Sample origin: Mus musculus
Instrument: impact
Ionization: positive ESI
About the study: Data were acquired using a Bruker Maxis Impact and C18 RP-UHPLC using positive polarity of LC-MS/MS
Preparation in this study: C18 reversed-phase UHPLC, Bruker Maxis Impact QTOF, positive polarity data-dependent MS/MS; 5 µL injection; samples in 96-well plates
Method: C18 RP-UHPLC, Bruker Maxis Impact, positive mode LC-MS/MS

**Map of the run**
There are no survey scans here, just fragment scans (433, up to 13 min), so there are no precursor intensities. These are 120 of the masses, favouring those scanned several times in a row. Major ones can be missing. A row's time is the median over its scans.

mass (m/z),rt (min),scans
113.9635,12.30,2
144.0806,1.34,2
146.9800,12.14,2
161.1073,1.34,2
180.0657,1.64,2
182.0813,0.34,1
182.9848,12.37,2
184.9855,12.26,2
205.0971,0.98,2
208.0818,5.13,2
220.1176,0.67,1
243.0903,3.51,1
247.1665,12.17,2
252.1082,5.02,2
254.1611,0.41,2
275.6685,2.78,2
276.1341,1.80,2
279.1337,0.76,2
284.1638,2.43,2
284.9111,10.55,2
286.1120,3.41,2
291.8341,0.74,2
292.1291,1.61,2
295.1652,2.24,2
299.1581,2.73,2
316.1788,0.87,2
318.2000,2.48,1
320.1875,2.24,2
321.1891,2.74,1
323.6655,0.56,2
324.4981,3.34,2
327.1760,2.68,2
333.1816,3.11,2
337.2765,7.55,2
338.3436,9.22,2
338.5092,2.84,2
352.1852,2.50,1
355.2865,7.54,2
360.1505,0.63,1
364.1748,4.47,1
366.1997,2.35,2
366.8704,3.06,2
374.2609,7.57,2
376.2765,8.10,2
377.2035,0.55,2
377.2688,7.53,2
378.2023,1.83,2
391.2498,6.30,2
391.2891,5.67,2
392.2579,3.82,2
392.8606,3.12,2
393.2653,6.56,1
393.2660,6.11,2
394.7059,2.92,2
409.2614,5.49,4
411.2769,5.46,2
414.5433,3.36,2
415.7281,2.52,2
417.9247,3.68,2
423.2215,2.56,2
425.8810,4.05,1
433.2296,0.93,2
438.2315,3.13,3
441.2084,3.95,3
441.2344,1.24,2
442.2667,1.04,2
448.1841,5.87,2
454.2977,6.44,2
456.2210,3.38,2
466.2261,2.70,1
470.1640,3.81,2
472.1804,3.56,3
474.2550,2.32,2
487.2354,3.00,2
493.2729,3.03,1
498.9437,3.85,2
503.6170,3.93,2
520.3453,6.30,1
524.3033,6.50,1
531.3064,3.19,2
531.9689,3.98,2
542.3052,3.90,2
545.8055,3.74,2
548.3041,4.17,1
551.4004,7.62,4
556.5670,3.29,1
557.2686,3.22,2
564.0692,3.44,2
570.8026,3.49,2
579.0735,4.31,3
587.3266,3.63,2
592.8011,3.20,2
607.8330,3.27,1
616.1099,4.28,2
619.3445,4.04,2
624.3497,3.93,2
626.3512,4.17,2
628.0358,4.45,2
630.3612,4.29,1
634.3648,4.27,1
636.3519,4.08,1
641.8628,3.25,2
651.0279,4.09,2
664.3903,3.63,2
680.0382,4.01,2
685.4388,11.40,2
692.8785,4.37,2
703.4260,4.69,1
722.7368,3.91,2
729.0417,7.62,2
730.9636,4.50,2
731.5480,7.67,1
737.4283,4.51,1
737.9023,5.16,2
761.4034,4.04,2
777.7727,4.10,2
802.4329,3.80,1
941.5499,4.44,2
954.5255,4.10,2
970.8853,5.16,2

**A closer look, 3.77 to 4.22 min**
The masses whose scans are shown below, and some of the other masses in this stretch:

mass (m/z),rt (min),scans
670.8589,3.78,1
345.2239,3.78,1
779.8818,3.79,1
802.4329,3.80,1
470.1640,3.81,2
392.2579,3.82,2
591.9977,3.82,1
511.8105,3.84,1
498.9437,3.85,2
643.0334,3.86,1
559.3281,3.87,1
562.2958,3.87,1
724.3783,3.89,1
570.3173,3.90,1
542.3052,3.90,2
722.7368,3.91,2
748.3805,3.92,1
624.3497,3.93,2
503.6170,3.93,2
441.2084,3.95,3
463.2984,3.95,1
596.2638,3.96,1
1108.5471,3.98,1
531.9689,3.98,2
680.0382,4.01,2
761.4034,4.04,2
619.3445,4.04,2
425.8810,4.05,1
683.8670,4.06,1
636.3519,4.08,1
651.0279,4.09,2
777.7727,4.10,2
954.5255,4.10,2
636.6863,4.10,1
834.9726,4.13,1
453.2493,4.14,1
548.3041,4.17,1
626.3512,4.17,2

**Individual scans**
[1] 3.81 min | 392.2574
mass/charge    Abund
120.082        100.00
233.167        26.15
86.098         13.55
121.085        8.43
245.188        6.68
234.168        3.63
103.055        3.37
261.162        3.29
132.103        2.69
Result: [M+H]+ of C21H33N3O4; a weak lead is Phe-Ile-Leu, CCC(C)C(NC(=O)C(N)Cc1ccccc1)C(=O)NC(CC(C)C)C(=O)O or something close to it. (p = 0.52). Class: Polypeptides.
Annotated peaks:
  m/z 86.098 C5H12N+
  m/z 120.082 C8H10N+
  m/z 233.167 C14H21N2O+ (C7H13NO3 lost)

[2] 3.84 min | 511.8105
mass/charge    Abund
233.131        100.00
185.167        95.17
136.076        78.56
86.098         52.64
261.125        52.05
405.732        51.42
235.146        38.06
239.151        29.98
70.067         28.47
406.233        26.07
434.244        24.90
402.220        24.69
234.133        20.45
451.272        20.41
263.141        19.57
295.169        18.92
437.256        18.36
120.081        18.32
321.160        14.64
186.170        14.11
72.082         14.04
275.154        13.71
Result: Small ions: 86.098 C5H12N+, 72.082 C4H10N+, 70.067 C4H8N+.

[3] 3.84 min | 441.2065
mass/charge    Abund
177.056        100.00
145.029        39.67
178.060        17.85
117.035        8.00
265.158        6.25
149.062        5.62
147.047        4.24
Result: [M+H]+ of C24H28N2O6, probably Diferuloyl putrescine, COc1cc(C=CC(=O)NCCCCNC(=O)C=Cc2ccc(O)c(OC)c2)ccc1O. (p = 0.77). Class: Cinnamic acids and derivatives. This scan alone may not settle the call.
Chance of each structure for C24H28N2O6 [M+H]+:
  Diferuloyl putrescine, COc1cc(C=CC(=O)NCCCCNC(=O)C=Cc2ccc(O)c(OC)c2)ccc1O: 77%
  something else: 23%
Annotated peaks:
  m/z 117.035 C8H5O+
  m/z 145.029 C9H5O2+
  m/z 177.056 C10H9O3+ feruloyl acylium
  m/z 265.158 C19H21O+ (C5H8N2O5 lost)

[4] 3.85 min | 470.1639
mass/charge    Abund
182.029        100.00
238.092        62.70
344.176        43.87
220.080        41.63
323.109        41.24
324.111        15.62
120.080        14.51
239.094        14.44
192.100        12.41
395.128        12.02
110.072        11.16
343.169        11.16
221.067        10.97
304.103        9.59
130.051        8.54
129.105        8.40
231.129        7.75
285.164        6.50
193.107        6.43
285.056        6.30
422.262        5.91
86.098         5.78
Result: Best ion formula, uncertain: C20H28N3O8S+. This scan alone may not settle the call. (p = 0.69).
Annotated peaks:
  m/z 86.098 C5H12N+
  m/z 110.072 C5H8N3+
  m/z 120.080 C8H10N+
  m/z 130.051 C5H8NO3+
  m/z 193.107 C8H17O5+
  m/z 221.067 C8H13O7+
  m/z 285.056 C11H13N2O5S+ (C9H15NO3 lost)
  m/z 395.128 C18H23N2O6S+ (C2H5NO2 lost)

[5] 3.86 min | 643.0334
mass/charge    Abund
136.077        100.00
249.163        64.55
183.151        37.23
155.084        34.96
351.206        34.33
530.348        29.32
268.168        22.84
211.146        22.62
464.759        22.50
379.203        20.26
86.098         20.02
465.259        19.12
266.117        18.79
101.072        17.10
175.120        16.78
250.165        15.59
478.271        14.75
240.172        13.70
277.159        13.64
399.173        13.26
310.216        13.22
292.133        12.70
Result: Small ions: 101.072 C4H9N2O+, 86.098 C5H12N+.

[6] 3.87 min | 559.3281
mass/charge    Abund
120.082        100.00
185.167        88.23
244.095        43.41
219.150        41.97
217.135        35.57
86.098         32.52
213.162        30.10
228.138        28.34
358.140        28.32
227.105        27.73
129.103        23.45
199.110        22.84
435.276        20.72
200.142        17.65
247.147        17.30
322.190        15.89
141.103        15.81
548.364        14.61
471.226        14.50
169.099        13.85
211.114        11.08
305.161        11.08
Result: Small ions: 86.098 C5H12N+.

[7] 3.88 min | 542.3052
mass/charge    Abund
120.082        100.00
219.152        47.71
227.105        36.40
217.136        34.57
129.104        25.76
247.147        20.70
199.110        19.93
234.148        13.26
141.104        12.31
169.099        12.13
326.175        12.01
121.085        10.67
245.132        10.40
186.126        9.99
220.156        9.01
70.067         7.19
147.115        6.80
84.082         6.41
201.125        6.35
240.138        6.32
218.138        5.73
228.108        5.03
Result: Small ions: 84.082 C5H10N+, 70.067 C4H8N+.

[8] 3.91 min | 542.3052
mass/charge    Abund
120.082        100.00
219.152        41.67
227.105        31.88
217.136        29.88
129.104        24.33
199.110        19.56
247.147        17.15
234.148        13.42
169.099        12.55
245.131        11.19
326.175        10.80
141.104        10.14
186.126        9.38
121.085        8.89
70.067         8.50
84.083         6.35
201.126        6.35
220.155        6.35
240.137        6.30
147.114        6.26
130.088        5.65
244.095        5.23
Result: Small ions: 130.088 C6H12NO2+, 84.083 C5H10N+, 70.067 C4H8N+.

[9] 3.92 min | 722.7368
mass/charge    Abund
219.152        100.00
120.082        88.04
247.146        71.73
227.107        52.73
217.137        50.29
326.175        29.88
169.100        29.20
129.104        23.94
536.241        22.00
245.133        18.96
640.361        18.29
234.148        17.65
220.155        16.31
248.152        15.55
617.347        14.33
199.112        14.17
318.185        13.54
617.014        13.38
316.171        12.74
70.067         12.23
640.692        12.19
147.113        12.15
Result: Small ions: 70.067 C4H8N+.

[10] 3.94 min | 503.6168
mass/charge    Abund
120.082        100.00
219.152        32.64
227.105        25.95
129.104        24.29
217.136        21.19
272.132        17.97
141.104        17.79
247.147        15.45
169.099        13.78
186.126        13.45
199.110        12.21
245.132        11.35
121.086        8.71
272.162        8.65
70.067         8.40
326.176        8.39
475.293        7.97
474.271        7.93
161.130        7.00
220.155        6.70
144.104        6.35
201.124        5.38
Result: Small ions: 141.104 C7H13N2O+, 70.067 C4H8N+.

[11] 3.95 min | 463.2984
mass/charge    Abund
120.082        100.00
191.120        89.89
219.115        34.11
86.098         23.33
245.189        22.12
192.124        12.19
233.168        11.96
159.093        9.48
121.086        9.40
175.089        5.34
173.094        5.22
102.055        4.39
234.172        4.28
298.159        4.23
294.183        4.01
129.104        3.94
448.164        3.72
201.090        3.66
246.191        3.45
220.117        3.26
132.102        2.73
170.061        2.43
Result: Small ions: 86.098 C5H12N+. Ranked ion formulas (unconfirmed): C26H43N2O3S+, score 0.20.

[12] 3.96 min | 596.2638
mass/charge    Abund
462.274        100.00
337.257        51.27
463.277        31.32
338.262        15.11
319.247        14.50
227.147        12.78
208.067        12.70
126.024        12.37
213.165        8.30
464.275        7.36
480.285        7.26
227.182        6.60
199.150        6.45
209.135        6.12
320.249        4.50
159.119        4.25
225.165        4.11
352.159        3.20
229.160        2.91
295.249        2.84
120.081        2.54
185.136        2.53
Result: [M+H]+ of C26H45NO10S2; a weak lead is 3-Sulfocholyltaurine, CC(CCC(=O)NCCS(=O)(=O)O)C1CCC2C3C(O)CC4CC(OS(=O)(=O)O)CCC4(C)C3CC(O)C12C or something close to it. (p = 0.50). Class: Steroids and steroid derivatives. This scan alone may not settle the call.
Chance of each structure for C26H45NO10S2 [M+H]+:
  3-Sulfocholyltaurine, CC(CCC(=O)NCCS(=O)(=O)O)C1CCC2C3C(O)CC4CC(OS(=O)(=O)O)CCC4(C)C3CC(O)C12C: 18%
  something else: 82%
Annotated peaks:
  m/z 126.024 C2H8NO3S+
  m/z 159.119 C9H19S+
  m/z 227.147 C13H23OS+

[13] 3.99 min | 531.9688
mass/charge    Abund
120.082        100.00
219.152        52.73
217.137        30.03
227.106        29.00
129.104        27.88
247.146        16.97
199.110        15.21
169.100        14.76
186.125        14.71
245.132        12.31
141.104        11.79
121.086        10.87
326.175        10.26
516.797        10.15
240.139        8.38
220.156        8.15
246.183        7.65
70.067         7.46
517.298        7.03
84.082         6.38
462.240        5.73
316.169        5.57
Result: Small ions: 129.104 C6H13N2O+, 84.082 C5H10N+, 70.067 C4H8N+.

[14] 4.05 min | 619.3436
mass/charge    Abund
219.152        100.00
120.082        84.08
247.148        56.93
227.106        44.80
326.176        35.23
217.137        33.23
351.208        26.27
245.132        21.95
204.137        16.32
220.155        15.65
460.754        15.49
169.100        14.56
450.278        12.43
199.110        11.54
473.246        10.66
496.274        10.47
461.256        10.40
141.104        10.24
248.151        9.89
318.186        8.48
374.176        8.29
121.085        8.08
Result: Small ions: 141.104 C7H13N2O+.

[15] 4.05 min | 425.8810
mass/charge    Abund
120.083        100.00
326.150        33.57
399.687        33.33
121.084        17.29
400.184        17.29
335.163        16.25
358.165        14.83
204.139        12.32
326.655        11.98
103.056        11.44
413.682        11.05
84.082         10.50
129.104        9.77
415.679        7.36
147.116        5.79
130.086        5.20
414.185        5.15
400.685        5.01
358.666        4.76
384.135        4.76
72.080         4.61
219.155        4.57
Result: Small ions: 129.104 C6H13N2O+, 84.082 C5H10N+.

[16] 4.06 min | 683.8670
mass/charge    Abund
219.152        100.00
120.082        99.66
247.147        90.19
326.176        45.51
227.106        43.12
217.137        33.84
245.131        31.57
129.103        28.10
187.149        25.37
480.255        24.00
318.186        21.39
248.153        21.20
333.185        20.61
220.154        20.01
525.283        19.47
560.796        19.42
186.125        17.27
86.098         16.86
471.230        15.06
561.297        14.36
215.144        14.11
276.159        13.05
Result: Small ions: 86.098 C5H12N+.

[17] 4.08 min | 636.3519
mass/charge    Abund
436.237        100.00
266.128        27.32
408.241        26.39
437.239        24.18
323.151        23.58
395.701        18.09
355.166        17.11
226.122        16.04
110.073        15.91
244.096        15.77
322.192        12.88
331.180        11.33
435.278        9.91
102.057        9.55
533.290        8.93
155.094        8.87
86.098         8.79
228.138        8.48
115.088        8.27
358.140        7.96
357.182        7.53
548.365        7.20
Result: Small ions: 115.088 C5H11N2O+, 102.057 C4H8NO2+, 86.098 C5H12N+. Ranked ion formulas (unconfirmed): C37H50NO8+, score 0.08.

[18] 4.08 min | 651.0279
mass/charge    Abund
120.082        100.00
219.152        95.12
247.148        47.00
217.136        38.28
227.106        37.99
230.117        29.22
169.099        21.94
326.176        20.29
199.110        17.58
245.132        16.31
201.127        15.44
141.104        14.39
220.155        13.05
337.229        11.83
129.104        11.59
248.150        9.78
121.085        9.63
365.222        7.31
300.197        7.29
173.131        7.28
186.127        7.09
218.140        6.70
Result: Small ions: 141.104 C7H13N2O+.

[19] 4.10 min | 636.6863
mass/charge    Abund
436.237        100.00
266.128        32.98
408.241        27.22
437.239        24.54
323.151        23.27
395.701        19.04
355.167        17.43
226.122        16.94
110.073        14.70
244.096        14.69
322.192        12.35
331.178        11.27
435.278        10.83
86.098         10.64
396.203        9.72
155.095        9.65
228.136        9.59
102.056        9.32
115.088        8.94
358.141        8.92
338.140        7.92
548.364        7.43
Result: Small ions: 115.088 C5H11N2O+, 102.056 C4H8NO2+, 86.098 C5H12N+.

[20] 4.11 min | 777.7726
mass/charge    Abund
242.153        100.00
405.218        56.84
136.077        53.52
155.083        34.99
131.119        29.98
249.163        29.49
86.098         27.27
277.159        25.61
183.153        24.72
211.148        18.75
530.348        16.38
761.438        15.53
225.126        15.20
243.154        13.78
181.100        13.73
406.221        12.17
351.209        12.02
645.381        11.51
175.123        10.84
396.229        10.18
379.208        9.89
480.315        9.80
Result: Small ions: 86.098 C5H12N+.

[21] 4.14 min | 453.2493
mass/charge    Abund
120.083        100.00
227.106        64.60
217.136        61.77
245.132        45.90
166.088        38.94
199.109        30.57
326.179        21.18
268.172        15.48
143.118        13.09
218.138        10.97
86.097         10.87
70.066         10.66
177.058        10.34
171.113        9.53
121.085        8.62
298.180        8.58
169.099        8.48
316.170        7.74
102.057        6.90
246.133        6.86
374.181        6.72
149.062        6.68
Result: Small ions: 86.097 C5H12N+, 70.066 C4H8N+. Ranked ion formulas (unconfirmed): C25H33N4O4+, score 0.11.

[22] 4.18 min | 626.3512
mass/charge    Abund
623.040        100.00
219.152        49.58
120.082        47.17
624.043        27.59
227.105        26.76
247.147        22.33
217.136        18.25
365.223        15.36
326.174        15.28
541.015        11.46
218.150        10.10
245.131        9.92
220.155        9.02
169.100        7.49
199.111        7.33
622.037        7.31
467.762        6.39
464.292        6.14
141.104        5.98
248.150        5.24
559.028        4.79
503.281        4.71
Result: Best ion formula, uncertain: C32H52NO11+. This scan alone may not settle the call. Much of the strong signal is not assigned to this ion.

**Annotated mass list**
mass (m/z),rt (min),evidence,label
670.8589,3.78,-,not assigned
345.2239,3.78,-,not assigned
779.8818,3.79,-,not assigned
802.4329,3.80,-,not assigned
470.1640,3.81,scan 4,tentatively C20H28N3O8S+
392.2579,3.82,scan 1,"tentatively Phe-Ile-Leu or an isomer, C21H33N3O4 [M+H]+"
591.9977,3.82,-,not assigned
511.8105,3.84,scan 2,not assigned
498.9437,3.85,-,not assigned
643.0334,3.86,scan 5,not assigned
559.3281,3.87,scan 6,not assigned
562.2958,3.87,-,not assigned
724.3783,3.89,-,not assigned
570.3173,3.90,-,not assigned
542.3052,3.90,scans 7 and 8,not assigned
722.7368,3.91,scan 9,not assigned
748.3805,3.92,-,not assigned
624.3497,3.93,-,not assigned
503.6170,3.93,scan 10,not assigned
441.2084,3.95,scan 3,"likely Diferuloyl putrescine, C24H28N2O6 [M+H]+"
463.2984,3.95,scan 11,not assigned
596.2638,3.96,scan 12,"tentatively 3-Sulfocholyltaurine or an isomer, C26H45NO10S2 [M+H]+"
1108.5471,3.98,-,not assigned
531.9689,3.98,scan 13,not assigned
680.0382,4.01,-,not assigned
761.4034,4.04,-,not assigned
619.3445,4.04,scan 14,not assigned
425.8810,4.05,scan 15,not assigned
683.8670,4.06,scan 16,not assigned
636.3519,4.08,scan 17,not assigned
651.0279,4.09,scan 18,not assigned
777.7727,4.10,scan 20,not assigned
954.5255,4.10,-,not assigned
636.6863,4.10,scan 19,not assigned
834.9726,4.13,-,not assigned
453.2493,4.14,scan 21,not assigned
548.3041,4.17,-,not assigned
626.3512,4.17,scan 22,tentatively C32H52NO11+ (the spectrum may be mixed)